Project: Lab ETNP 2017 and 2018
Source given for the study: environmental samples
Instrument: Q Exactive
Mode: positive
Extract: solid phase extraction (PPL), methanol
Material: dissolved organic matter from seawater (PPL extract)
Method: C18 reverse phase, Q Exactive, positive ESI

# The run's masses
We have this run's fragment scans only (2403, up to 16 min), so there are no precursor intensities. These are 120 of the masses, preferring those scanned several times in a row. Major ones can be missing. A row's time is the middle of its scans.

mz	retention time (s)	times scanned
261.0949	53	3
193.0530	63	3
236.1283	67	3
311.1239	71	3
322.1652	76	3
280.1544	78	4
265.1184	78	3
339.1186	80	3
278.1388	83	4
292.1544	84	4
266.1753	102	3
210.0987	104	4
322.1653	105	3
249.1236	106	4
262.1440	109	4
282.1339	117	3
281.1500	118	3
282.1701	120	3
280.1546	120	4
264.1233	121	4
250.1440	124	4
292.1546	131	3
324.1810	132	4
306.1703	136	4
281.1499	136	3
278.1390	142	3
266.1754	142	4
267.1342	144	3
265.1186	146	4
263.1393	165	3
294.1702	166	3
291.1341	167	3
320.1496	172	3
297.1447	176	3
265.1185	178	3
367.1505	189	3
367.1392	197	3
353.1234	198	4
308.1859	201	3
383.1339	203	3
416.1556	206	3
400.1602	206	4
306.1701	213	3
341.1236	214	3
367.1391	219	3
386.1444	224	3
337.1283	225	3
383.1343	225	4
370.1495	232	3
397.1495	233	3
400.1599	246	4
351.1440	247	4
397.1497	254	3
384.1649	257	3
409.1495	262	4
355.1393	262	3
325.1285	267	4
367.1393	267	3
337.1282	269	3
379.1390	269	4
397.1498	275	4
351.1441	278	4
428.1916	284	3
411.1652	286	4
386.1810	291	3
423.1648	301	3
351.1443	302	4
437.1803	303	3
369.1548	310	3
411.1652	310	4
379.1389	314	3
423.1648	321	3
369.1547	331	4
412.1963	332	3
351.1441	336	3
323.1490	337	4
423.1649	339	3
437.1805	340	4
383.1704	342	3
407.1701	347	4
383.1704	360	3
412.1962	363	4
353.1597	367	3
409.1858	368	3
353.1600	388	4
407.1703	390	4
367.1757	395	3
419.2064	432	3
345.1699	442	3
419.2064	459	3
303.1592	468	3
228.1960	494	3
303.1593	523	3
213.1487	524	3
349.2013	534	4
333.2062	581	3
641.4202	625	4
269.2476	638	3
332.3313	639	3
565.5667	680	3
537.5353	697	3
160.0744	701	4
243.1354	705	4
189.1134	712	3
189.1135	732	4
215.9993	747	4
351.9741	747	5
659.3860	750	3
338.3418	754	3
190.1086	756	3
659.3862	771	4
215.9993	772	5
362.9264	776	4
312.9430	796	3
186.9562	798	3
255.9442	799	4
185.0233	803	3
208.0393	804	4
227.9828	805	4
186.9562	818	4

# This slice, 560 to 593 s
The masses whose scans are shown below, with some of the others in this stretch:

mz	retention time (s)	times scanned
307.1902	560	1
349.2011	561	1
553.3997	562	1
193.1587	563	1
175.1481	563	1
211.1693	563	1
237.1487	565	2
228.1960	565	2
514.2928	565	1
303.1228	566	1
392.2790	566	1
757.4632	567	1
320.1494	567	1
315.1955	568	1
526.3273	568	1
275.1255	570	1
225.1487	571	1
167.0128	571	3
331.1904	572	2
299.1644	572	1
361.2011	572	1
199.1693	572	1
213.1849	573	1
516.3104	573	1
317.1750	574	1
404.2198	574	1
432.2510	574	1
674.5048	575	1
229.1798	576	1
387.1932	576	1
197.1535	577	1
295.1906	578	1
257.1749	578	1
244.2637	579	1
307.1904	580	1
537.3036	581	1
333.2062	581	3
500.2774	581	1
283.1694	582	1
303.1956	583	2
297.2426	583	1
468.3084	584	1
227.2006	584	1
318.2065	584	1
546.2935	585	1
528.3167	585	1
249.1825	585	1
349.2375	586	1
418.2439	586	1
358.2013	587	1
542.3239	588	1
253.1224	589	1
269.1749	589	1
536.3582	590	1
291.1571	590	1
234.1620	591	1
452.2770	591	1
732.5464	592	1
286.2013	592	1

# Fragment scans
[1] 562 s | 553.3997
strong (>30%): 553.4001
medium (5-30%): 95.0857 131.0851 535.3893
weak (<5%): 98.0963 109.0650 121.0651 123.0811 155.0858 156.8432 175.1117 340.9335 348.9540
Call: Best ion formula, uncertain: C34H53N2O4+. (p = 0.69).
Annotated peaks: m/z 553.4001 precursor | m/z 535.3893 C34H51N2O3+ (loss of H2O) | m/z 175.1117 C12H15O+ | m/z 155.0858 C12H11+ | m/z 131.0851 C10H11+ | m/z 123.0811 C8H11O+ | m/z 121.0651 C8H9O+ | m/z 109.0650 C7H9O+ | m/z 98.0963 C6H12N+ | m/z 95.0857 C7H11+

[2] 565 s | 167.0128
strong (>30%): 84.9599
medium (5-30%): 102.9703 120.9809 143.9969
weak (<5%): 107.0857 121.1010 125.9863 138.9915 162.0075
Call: Likely inorganic or metal-containing ion. (p = 0.80)

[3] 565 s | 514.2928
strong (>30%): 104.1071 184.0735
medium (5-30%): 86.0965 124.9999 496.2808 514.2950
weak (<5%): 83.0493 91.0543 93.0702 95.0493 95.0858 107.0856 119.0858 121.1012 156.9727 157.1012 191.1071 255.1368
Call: Level 3: LPC 18:5 | C26H44NO7P | [M+H]+. The chain is known only by its carbons and double bonds.
Annotated peaks: m/z 514.2950 precursor | m/z 184.0735 C5H15NO4P+ | m/z 124.9999 C2H6O4P+ | m/z 104.1071 C5H14NO+ | m/z 86.0965 C5H12N+

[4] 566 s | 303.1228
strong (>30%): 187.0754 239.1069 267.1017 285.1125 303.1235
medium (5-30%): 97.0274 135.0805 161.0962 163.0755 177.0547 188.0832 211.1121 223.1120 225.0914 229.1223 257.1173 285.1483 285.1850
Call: Composition C17H19O5+; not identified further. (p = 1.00).
Annotated peaks: m/z 303.1235 precursor | m/z 285.1125 C17H17O4+ (loss of H2O) | m/z 267.1017 C17H15O3+ (loss of 2 H2O) | m/z 257.1173 C16H17O3+ (loss of CH2O2) | m/z 239.1069 C16H15O2+ (loss of CH2O2 + H2O) | m/z 229.1223 C15H17O2+ (loss of C2H2O3) | m/z 225.0914 C15H13O2+ (loss of C2H6O3) | m/z 223.1120 C16H15O+ (loss of CH4O4) | m/z 211.1121 C15H15O+ (loss of C2H4O4) | m/z 188.0832 C12H12O2+• | m/z 187.0754 C12H11O2+ | m/z 177.0547 C10H9O3+ | m/z 163.0755 C10H11O2+ | m/z 161.0962 C11H13O+ | m/z 135.0805 C9H11O+

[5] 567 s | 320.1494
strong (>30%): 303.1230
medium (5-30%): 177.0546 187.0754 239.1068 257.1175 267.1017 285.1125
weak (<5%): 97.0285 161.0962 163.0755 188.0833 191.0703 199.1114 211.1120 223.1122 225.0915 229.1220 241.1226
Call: C17H22NO5+; most likely C17H18O5 as [M+NH4]+. No structure assigned. (p = 0.99).
Annotated peaks: m/z 303.1230 C17H19O5+ (loss of NH3) | m/z 285.1125 C17H17O4+ (loss of H2O + NH3) | m/z 267.1017 C17H15O3+ (loss of 2 H2O + NH3) | m/z 257.1175 C16H17O3+ (loss of CH5NO2) | m/z 239.1068 C16H15O2+ | m/z 187.0754 C12H11O2+ | m/z 177.0546 C10H9O3+
Chance of each structure for C17H18O5 [M+NH4]+: Clavilactone I, COc1ccc(O)c2c1C1OC(=O)C3(CCC=C(C)C2)OC13: 14% | none of these: 86%

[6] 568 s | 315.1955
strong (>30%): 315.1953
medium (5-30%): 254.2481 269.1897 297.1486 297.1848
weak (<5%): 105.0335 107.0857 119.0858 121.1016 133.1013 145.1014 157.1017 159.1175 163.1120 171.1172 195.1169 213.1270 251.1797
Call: Composition C20H27O3+; not identified further. (p = 1.00).
Annotated peaks: m/z 315.1953 precursor | m/z 297.1848 C20H25O2+ (loss of H2O) | m/z 269.1897 C19H25O+ (loss of CH2O2) | m/z 251.1797 C19H23+ (loss of CH2O2 + H2O) | m/z 213.1270 C15H17O+ | m/z 195.1169 C15H15+ | m/z 171.1172 C13H15+ | m/z 163.1120 C11H15O+ | m/z 159.1175 C12H15+ | m/z 157.1017 C12H13+ | m/z 133.1013 C10H13+ | m/z 121.1016 C9H13+ | m/z 119.0858 C9H11+ | m/z 107.0857 C8H11+ | m/z 105.0335 C7H5O+

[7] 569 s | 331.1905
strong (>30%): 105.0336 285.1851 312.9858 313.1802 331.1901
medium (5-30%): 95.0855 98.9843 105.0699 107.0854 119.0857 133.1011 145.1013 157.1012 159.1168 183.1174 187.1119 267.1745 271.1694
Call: Composition C20H27O4+; not identified further. This scan alone may not settle the call. (p = 0.97).
Annotated peaks: m/z 331.1901 precursor | m/z 313.1802 C20H25O3+ (loss of H2O) | m/z 285.1851 C19H25O2+ (loss of CH2O2) | m/z 271.1694 C18H23O2+ (loss of C2H4O2) | m/z 267.1745 C19H23O+ (loss of CH2O2 + H2O) | m/z 187.1119 C13H15O+ | m/z 183.1174 C14H15+ | m/z 159.1168 C12H15+ | m/z 157.1012 C12H13+ | m/z 133.1011 C10H13+ | m/z 119.0857 C9H11+ | m/z 107.0854 C8H11+ | m/z 105.0699 C8H9+ | m/z 105.0336 C7H5O+ | m/z 95.0855 C7H11+

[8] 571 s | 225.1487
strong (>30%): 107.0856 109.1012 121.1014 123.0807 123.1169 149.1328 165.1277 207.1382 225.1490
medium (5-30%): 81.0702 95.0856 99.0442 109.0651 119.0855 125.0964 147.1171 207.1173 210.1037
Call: C13H21O3+; most likely C13H20O3 as [M+H]+. No structure assigned. (p = 0.91).
Annotated peaks: m/z 225.1490 precursor | m/z 207.1382 C13H19O2+ (loss of H2O) | m/z 165.1277 C11H17O+ (loss of C2H4O2) | m/z 149.1328 C11H17+ (loss of C2H4O3) | m/z 147.1171 C11H15+ (loss of C2H6O3) | m/z 125.0964 C8H13O+ | m/z 123.1169 C9H15+ | m/z 123.0807 C8H11O+ | m/z 121.1014 C9H13+ | m/z 119.0855 C9H11+ | m/z 109.1012 C8H13+ | m/z 109.0651 C7H9O+ | m/z 107.0856 C8H11+ | m/z 99.0442 C5H7O2+ | m/z 95.0856 C7H11+ | m/z 81.0702 C6H9+

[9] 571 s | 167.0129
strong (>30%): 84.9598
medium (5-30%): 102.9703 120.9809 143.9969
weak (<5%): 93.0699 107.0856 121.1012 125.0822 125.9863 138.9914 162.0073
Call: Likely inorganic or metal-containing ion. (p = 0.80)

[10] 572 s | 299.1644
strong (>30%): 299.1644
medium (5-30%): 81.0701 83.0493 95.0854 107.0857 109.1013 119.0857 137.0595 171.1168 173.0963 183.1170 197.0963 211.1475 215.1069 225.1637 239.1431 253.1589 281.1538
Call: Composition C19H23O3+; not identified further. (p = 1.00).
Annotated peaks: m/z 299.1644 precursor | m/z 281.1538 C19H21O2+ (loss of H2O) | m/z 253.1589 C18H21O+ (loss of CH2O2) | m/z 239.1431 C17H19O+ (loss of C2H4O2) | m/z 225.1637 C17H21+ (loss of C2H2O3) | m/z 215.1069 C14H15O2+ (loss of C5H8O) | m/z 211.1475 C16H19+ (loss of C3H4O3) | m/z 197.0963 C14H13O+ | m/z 183.1170 C14H15+ | m/z 173.0963 C12H13O+ | m/z 171.1168 C13H15+ | m/z 137.0595 C8H9O2+ | m/z 119.0857 C9H11+ | m/z 109.1013 C8H13+ | m/z 107.0857 C8H11+ | m/z 95.0854 C7H11+ | m/z 83.0493 C5H7O+ | m/z 81.0701 C6H9+

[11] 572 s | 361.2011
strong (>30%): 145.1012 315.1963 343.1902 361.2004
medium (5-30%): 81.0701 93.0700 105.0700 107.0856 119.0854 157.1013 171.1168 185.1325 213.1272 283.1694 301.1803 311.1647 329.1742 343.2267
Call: Composition C21H29O5+; not identified further. (p = 0.99).
Annotated peaks: m/z 361.2004 precursor | m/z 343.1902 C21H27O4+ (loss of H2O) | m/z 329.1742 C20H25O4+ (loss of CH4O) | m/z 315.1963 C20H27O3+ (loss of CH2O2) | m/z 311.1647 C20H23O3+ | m/z 301.1803 C19H25O3+ (loss of C2H4O2) | m/z 283.1694 C19H23O2+ (loss of C2H6O3) | m/z 213.1272 C15H17O+ | m/z 185.1325 C14H17+ | m/z 171.1168 C13H15+ | m/z 157.1013 C12H13+ | m/z 119.0854 C9H11+ | m/z 107.0856 C8H11+ | m/z 105.0700 C8H9+ | m/z 93.0700 C7H9+ | m/z 81.0701 C6H9+

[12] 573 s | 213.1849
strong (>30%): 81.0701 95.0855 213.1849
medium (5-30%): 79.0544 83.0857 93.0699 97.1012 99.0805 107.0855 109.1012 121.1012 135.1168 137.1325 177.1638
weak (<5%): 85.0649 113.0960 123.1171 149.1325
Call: C13H25O2+; most likely C13H24O2 as [M+H]+. No structure assigned. (p = 0.90).
Annotated peaks: m/z 213.1849 precursor | m/z 177.1638 C13H21+ (loss of 2 H2O) | m/z 137.1325 C10H17+ (loss of C3H8O2) | m/z 135.1168 C10H15+ | m/z 113.0960 C7H13O+ | m/z 109.1012 C8H13+ | m/z 107.0855 C8H11+ | m/z 99.0805 C6H11O+ | m/z 97.1012 C7H13+ | m/z 95.0855 C7H11+ | m/z 93.0699 C7H9+ | m/z 85.0649 C5H9O+ | m/z 83.0857 C6H11+ | m/z 81.0701 C6H9+ | m/z 79.0544 C6H7+

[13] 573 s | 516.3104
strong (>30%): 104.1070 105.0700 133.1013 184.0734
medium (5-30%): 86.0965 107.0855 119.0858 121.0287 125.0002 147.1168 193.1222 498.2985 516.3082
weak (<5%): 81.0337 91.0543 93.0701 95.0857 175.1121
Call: Fragments are those of a lysophosphatidylcholine. Mass fits LPC 18:4, C26H46NO7P, as [M+H]+. Double-bond position and branching are not determined.
Annotated peaks: m/z 516.3082 precursor | m/z 498.2985 C26H45NO6P+ (loss of H2O) | m/z 193.1222 C12H17O2+ | m/z 184.0734 C5H15NO4P+ | m/z 175.1121 C12H15O+ | m/z 147.1168 C11H15+ | m/z 133.1013 C10H13+ | m/z 125.0002 C2H6O4P+ | m/z 121.0287 C7H5O2+ | m/z 119.0858 C9H11+ | m/z 107.0855 C8H11+ | m/z 105.0700 C8H9+ | m/z 104.1070 C5H14NO+ | m/z 95.0857 C7H11+ | m/z 93.0701 C7H9+ | m/z 91.0543 C7H7+ | m/z 86.0965 C5H12N+ | m/z 81.0337 C5H5O+

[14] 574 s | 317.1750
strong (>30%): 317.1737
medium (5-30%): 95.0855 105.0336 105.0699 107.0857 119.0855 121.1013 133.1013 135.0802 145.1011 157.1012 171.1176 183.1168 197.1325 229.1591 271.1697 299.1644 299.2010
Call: Composition C19H25O4+; not identified further. (p = 0.99).
Annotated peaks: m/z 317.1737 precursor | m/z 299.1644 C19H23O3+ (loss of H2O) | m/z 271.1697 C18H23O2+ (loss of CH2O2) | m/z 229.1591 C16H21O+ (loss of C3H4O3) | m/z 197.1325 C15H17+ | m/z 183.1168 C14H15+ | m/z 171.1176 C13H15+ | m/z 157.1012 C12H13+ | m/z 135.0802 C9H11O+ | m/z 133.1013 C10H13+ | m/z 121.1013 C9H13+ | m/z 119.0855 C9H11+ | m/z 107.0857 C8H11+ | m/z 105.0699 C8H9+ | m/z 105.0336 C7H5O+ | m/z 95.0855 C7H11+

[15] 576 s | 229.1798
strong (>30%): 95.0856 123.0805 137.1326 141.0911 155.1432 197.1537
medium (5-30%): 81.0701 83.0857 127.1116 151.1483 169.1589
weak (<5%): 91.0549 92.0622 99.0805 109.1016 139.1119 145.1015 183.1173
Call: C13H25O3+; most likely C13H24O3 as [M+H]+. No structure assigned. (p = 0.99).
Annotated peaks: m/z 197.1537 C12H21O2+ (loss of CH4O) | m/z 169.1589 C11H21O+ (loss of C2H4O2) | m/z 155.1432 C10H19O+ (loss of C3H6O2) | m/z 151.1483 C11H19+ (loss of C2H6O3) | m/z 141.0911 C8H13O2+ (loss of C5H12O) | m/z 137.1326 C10H17+ (loss of C3H8O3) | m/z 127.1116 C8H15O+ | m/z 123.0805 C8H11O+ | m/z 99.0805 C6H11O+ | m/z 95.0856 C7H11+ | m/z 83.0857 C6H11+ | m/z 81.0701 C6H9+

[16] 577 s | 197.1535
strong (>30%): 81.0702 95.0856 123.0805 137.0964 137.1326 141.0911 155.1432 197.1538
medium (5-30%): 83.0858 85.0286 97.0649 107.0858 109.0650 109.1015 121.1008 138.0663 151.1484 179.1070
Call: Composition C12H21O2+; not identified further. (p = 1.00).
Annotated peaks: m/z 197.1538 precursor | m/z 155.1432 C10H19O+ (loss of C2H2O) | m/z 151.1484 C11H19+ (loss of CH2O2) | m/z 141.0911 C8H13O2+ (loss of C4H8) | m/z 137.1326 C10H17+ (loss of C2H4O2) | m/z 137.0964 C9H13O+ (loss of C3H8O) | m/z 123.0805 C8H11O+ (loss of C4H10O) | m/z 121.1008 C9H13+ (loss of C3H8O2) | m/z 109.1015 C8H13+ (loss of C4H8O2) | m/z 109.0650 C7H9O+ (loss of C5H12O) | m/z 107.0858 C8H11+ (loss of C4H10O2) | m/z 97.0649 C6H9O+ | m/z 95.0856 C7H11+ | m/z 85.0286 C4H5O2+ | m/z 83.0858 C6H11+ | m/z 81.0702 C6H9+

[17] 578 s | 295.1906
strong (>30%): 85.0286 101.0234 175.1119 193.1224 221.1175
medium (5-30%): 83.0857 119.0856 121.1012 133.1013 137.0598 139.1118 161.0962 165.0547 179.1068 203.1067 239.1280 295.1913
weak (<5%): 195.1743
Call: C17H27O4+; most likely C17H26O4 as [M+H]+. No structure assigned. (p = 0.87).
Annotated peaks: m/z 295.1913 precursor | m/z 239.1280 C13H19O4+ (loss of C4H8) | m/z 221.1175 C13H17O3+ (loss of C4H10O) | m/z 195.1743 C13H23O+ | m/z 193.1224 C12H17O2+ | m/z 179.1068 C11H15O2+ | m/z 175.1119 C12H15O+ | m/z 165.0547 C9H9O3+ | m/z 161.0962 C11H13O+ | m/z 139.1118 C9H15O+ | m/z 137.0598 C8H9O2+ | m/z 133.1013 C10H13+ | m/z 121.1012 C9H13+ | m/z 119.0856 C9H11+ | m/z 101.0234 C4H5O3+ | m/z 85.0286 C4H5O2+ | m/z 83.0857 C6H11+

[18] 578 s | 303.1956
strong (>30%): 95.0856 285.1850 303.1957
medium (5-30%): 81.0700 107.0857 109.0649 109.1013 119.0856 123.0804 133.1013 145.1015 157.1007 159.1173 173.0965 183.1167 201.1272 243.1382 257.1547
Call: Composition C19H27O3+; not identified further. (p = 0.99).
Annotated peaks: m/z 303.1957 precursor | m/z 285.1850 C19H25O2+ (loss of H2O) | m/z 257.1547 C17H21O2+ (loss of C2H6O) | m/z 243.1382 C16H19O2+ (loss of C3H8O) | m/z 201.1272 C14H17O+ | m/z 183.1167 C14H15+ | m/z 173.0965 C12H13O+ | m/z 159.1173 C12H15+ | m/z 157.1007 C12H13+ | m/z 133.1013 C10H13+ | m/z 123.0804 C8H11O+ | m/z 119.0856 C9H11+ | m/z 109.1013 C8H13+ | m/z 109.0649 C7H9O+ | m/z 107.0857 C8H11+ | m/z 95.0856 C7H11+ | m/z 81.0700 C6H9+

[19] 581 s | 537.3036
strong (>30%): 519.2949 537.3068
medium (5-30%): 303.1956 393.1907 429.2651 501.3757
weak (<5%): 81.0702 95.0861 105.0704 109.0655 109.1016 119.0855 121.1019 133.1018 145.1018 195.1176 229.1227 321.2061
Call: C27H46NaO9+; most likely C27H46O9 as [M+Na]+. No structure assigned. (p = 0.94).
Annotated peaks: m/z 537.3068 precursor | m/z 519.2949 C27H44NaO8+ (loss of H2O) | m/z 429.2651 C26H37O5+ | m/z 321.2061 C19H29O4+ | m/z 303.1956 C19H27O3+ | m/z 229.1227 C15H17O2+ | m/z 195.1176 C15H15+ | m/z 133.1018 C10H13+ | m/z 121.1019 C9H13+ | m/z 119.0855 C9H11+ | m/z 109.1016 C8H13+ | m/z 109.0655 C7H9O+ | m/z 105.0704 C8H9+ | m/z 95.0861 C7H11+ | m/z 81.0702 C6H9+

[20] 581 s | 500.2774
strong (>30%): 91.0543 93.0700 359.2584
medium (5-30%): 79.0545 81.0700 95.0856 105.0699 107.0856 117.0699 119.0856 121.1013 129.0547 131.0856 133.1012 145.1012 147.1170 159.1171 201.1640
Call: [M+H]+ of LPE 20:5, C25H42NO7P (rule-based lipid annotation). Double-bond position and branching are not determined.
Annotated peaks: m/z 359.2584 C23H35O3+ | m/z 201.1640 C15H21+ | m/z 159.1171 C12H15+ | m/z 147.1170 C11H15+ | m/z 133.1012 C10H13+ | m/z 131.0856 C10H11+ | m/z 129.0547 C6H9O3+ | m/z 121.1013 C9H13+ | m/z 119.0856 C9H11+ | m/z 117.0699 C9H9+ | m/z 107.0856 C8H11+ | m/z 105.0699 C8H9+ | m/z 95.0856 C7H11+ | m/z 93.0700 C7H9+ | m/z 91.0543 C7H7+ | m/z 81.0700 C6H9+ | m/z 79.0545 C6H7+

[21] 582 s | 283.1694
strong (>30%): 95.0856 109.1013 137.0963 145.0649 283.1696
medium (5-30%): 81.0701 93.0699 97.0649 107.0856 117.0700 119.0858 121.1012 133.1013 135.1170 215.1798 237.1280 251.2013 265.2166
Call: Composition C19H23O2+; not identified further. (p = 0.99).
Annotated peaks: m/z 283.1696 precursor | m/z 237.1280 C17H17O+ (loss of C2H6O) | m/z 145.0649 C10H9O+ | m/z 137.0963 C9H13O+ | m/z 135.1170 C10H15+ | m/z 133.1013 C10H13+ | m/z 121.1012 C9H13+ | m/z 119.0858 C9H11+ | m/z 117.0700 C9H9+ | m/z 109.1013 C8H13+ | m/z 107.0856 C8H11+ | m/z 97.0649 C6H9O+ | m/z 95.0856 C7H11+ | m/z 93.0699 C7H9+ | m/z 81.0701 C6H9+

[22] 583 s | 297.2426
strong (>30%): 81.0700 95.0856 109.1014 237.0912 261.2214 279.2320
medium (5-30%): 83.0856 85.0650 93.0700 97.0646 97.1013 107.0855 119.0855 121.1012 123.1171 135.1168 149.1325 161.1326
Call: Composition C18H33O3+; not identified further. (p = 1.00).
Annotated peaks: m/z 279.2320 C18H31O2+ (loss of H2O) | m/z 261.2214 C18H29O+ (loss of 2 H2O) | m/z 161.1326 C12H17+ | m/z 149.1325 C11H17+ | m/z 135.1168 C10H15+ | m/z 123.1171 C9H15+ | m/z 121.1012 C9H13+ | m/z 119.0855 C9H11+ | m/z 109.1014 C8H13+ | m/z 107.0855 C8H11+ | m/z 97.1013 C7H13+ | m/z 97.0646 C6H9O+ | m/z 95.0856 C7H11+ | m/z 93.0700 C7H9+ | m/z 85.0650 C5H9O+ | m/z 83.0856 C6H11+ | m/z 81.0700 C6H9+

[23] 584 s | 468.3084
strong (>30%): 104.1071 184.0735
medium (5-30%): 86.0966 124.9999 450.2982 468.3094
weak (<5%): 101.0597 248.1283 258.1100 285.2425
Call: lysophosphatidylcholine; LPC 14:0; C22H46NO7P; [M+H]+. Branching and the place of the chain on the backbone are not determined.
Annotated peaks: m/z 468.3094 precursor | m/z 450.2982 C22H45NO6P+ (loss of H2O) | m/z 184.0735 C5H15NO4P+ | m/z 124.9999 C2H6O4P+ | m/z 104.1071 C5H14NO+ | m/z 86.0966 C5H12N+

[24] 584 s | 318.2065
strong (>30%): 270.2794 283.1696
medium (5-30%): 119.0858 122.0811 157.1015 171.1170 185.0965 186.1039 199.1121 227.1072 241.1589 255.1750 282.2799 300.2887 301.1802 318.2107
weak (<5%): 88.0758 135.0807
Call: C19H28NO3+; most likely C19H24O3 as [M+NH4]+. No structure assigned. (p = 0.96).
Annotated peaks: m/z 301.1802 C19H25O3+ (loss of NH3) | m/z 283.1696 C19H23O2+ (loss of H2O + NH3) | m/z 255.1750 C18H23O+ (loss of CH5NO2) | m/z 241.1589 C17H21O+ (loss of C2H7NO2) | m/z 199.1121 C14H15O+ | m/z 185.0965 C13H13O+ | m/z 171.1170 C13H15+ | m/z 157.1015 C12H13+ | m/z 135.0807 C9H11O+ | m/z 119.0858 C9H11+

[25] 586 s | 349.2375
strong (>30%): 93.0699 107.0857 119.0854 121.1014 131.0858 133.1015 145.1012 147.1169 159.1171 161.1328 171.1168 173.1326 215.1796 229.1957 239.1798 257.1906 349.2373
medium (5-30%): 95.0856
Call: Composition C21H33O4+; not identified further. (p = 1.00).
Annotated peaks: m/z 349.2373 precursor | m/z 257.1906 C18H25O+ (loss of C3H8O3) | m/z 239.1798 C18H23+ | m/z 229.1957 C17H25+ | m/z 215.1796 C16H23+ | m/z 173.1326 C13H17+ | m/z 171.1168 C13H15+ | m/z 161.1328 C12H17+ | m/z 159.1171 C12H15+ | m/z 147.1169 C11H15+ | m/z 133.1015 C10H13+ | m/z 131.0858 C10H11+ | m/z 121.1014 C9H13+ | m/z 119.0854 C9H11+ | m/z 107.0857 C8H11+ | m/z 95.0856 C7H11+ | m/z 93.0699 C7H9+

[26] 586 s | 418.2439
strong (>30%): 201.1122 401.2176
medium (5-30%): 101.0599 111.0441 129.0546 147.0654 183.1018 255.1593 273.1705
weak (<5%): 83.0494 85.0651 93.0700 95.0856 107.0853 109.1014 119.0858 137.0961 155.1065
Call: Composition C20H36NO8+; not identified further. (p = 1.00).
Annotated peaks: m/z 401.2176 C20H33O8+ (loss of NH3) | m/z 273.1705 C14H25O5+ | m/z 255.1593 C14H23O4+ | m/z 201.1122 C10H17O4+ | m/z 183.1018 C10H15O3+ | m/z 147.0654 C6H11O4+ | m/z 129.0546 C6H9O3+ | m/z 111.0441 C6H7O2+ | m/z 101.0599 C5H9O2+

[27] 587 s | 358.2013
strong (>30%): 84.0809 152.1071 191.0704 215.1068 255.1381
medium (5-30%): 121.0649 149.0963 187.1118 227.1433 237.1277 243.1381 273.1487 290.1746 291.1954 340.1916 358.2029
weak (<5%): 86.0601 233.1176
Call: Composition C21H28NO4+; not identified further. (p = 0.99).
Annotated peaks: m/z 358.2029 precursor | m/z 340.1916 C21H26NO3+ (loss of H2O) | m/z 291.1954 C18H27O3+ (loss of C3HNO) | m/z 290.1746 C17H24NO3+ (loss of C4H4O) | m/z 273.1487 C17H21O3+ (loss of C4H7NO) | m/z 255.1381 C17H19O2+ | m/z 243.1381 C16H19O2+ | m/z 237.1277 C17H17O+ | m/z 233.1176 C14H17O3+ | m/z 227.1433 C16H19O+ | m/z 215.1068 C14H15O2+ | m/z 191.0704 C11H11O3+ | m/z 187.1118 C13H15O+ | m/z 152.1071 C9H14NO+ | m/z 149.0963 C10H13O+ | m/z 121.0649 C8H9O+ | m/z 86.0601 C4H8NO+ | m/z 84.0809 C5H10N+

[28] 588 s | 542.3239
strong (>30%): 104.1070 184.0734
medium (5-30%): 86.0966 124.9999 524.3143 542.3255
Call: [M+H]+ of LPC 20:5, C28H48NO7P (rule-based lipid annotation).
Annotated peaks: m/z 542.3255 precursor | m/z 524.3143 C28H47NO6P+ (loss of H2O) | m/z 184.0734 C5H15NO4P+ | m/z 124.9999 C2H6O4P+ | m/z 104.1070 C5H14NO+ | m/z 86.0966 C5H12N+

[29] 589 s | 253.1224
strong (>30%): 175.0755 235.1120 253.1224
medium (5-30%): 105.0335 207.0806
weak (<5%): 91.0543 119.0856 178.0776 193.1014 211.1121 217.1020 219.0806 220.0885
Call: C17H17O2+; most likely C17H16O2 as [M+H]+. No structure assigned. (p = 0.99).
Annotated peaks: m/z 253.1224 precursor | m/z 235.1120 C17H15O+ (loss of H2O) | m/z 207.0806 C15H11O+ (loss of C2H6O) | m/z 175.0755 C11H11O2+ (loss of C6H6) | m/z 105.0335 C7H5O+

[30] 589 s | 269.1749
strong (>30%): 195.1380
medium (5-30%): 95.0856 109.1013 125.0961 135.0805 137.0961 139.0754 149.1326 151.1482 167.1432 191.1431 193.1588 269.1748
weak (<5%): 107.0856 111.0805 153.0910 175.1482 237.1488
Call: Composition C15H25O4+; not identified further. (p = 1.00).
Annotated peaks: m/z 269.1748 precursor | m/z 195.1380 C12H19O2+ (loss of C3H6O2) | m/z 193.1588 C13H21O+ (loss of C2H4O3) | m/z 191.1431 C13H19O+ (loss of C2H6O3) | m/z 175.1482 C13H19+ (loss of C2H6O4) | m/z 167.1432 C11H19O+ | m/z 151.1482 C11H19+ | m/z 149.1326 C11H17+ | m/z 139.0754 C8H11O2+ | m/z 137.0961 C9H13O+ | m/z 135.0805 C9H11O+ | m/z 125.0961 C8H13O+ | m/z 109.1013 C8H13+ | m/z 107.0856 C8H11+ | m/z 95.0856 C7H11+

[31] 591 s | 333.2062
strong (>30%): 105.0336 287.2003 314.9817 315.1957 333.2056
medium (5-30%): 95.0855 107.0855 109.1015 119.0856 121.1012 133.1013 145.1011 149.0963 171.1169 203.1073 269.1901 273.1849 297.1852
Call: Composition C20H29O4+; not identified further. (p = 1.00).
Annotated peaks: m/z 333.2056 precursor | m/z 315.1957 C20H27O3+ (loss of H2O) | m/z 297.1852 C20H25O2+ (loss of 2 H2O) | m/z 287.2003 C19H27O2+ (loss of CH2O2) | m/z 273.1849 C18H25O2+ (loss of C2H4O2) | m/z 269.1901 C19H25O+ (loss of CH2O2 + H2O) | m/z 203.1073 C13H15O2+ | m/z 171.1169 C13H15+ | m/z 149.0963 C10H13O+ | m/z 133.1013 C10H13+ | m/z 121.1012 C9H13+ | m/z 119.0856 C9H11+ | m/z 109.1015 C8H13+ | m/z 107.0855 C8H11+ | m/z 105.0336 C7H5O+ | m/z 95.0855 C7H11+

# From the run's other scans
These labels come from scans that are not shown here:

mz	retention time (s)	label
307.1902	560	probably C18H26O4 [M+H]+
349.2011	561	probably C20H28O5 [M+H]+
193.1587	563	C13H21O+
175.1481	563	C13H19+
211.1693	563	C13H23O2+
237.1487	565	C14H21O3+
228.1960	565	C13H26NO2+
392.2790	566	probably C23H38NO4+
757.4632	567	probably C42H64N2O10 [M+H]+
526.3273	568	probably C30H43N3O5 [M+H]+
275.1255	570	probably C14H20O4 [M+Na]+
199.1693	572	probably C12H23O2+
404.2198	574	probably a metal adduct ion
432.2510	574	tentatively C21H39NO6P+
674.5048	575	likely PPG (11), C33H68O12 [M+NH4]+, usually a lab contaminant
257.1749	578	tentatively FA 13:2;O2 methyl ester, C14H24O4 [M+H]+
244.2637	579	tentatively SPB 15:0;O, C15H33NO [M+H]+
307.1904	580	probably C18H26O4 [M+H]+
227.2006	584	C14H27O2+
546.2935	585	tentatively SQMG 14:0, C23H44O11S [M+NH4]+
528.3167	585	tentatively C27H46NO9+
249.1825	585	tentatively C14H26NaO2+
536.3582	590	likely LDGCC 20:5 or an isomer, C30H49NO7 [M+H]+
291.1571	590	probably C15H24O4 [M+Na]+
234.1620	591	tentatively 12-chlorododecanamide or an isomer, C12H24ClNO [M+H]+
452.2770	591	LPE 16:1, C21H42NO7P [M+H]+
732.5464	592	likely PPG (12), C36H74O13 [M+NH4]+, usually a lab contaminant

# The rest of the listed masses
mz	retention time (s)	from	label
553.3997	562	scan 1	tentatively C34H53N2O4+
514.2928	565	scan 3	LPC 18:5, C26H44NO7P [M+H]+
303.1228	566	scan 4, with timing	probably [M+H]+ of the molecule that gives 320.1494 (C17H18O5)
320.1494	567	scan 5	probably C17H18O5 [M+NH4]+
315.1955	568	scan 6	C20H27O3+
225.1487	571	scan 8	probably C13H20O3 [M+H]+
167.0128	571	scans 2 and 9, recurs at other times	probably an inorganic or metal-containing ion (perhaps background, or a peak's tail)
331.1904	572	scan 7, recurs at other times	probably C20H27O4+ (perhaps background, or a peak's tail)
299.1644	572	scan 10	C19H23O3+
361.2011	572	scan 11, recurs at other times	C21H29O5+ (perhaps background, or a peak's tail)
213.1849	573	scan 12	probably C13H24O2 [M+H]+
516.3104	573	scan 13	LPC 18:4, C26H46NO7P [M+H]+
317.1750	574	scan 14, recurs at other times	C19H25O4+ (perhaps background, or a peak's tail)
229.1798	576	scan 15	probably C13H24O3 [M+H]+
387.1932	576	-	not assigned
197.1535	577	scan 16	C12H21O2+
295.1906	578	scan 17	probably C17H26O4 [M+H]+
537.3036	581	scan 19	probably C27H46O9 [M+Na]+
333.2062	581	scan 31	C20H29O4+
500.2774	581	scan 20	LPE 20:5, C25H42NO7P [M+H]+
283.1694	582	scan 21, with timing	probably [M+H-H2O]+ of the molecule that gives 318.2065 (C19H24O3)
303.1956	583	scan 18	C19H27O3+
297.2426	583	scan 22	C18H33O3+
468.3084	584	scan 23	LPC 14:0, C22H46NO7P [M+H]+
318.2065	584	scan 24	probably C19H24O3 [M+NH4]+
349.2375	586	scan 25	C21H33O4+
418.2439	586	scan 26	C20H36NO8+
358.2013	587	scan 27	C21H28NO4+
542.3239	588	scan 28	LPC 20:5, C28H48NO7P [M+H]+
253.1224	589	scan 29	probably C17H16O2 [M+H]+
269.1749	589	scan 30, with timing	probably [M+H]+ of the molecule that gives 291.1571 (C15H24O4)
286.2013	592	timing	probably [M+NH4]+ of the molecule that gives 291.1571 (C15H24O4)

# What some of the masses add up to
- At 567 s, 2 masses probably come from one molecule, C17H18O5: 320.1494 [M+NH4]+ and 303.1228 [M+H]+.
- At 584 s, 2 masses probably come from one molecule, C19H24O3: 318.2065 [M+NH4]+ and 283.1694 [M+H-H2O]+.
- At 590 s, 3 masses probably come from one molecule, C15H24O4: 291.1571 [M+Na]+, 269.1749 [M+H]+ and 286.2013 [M+NH4]+.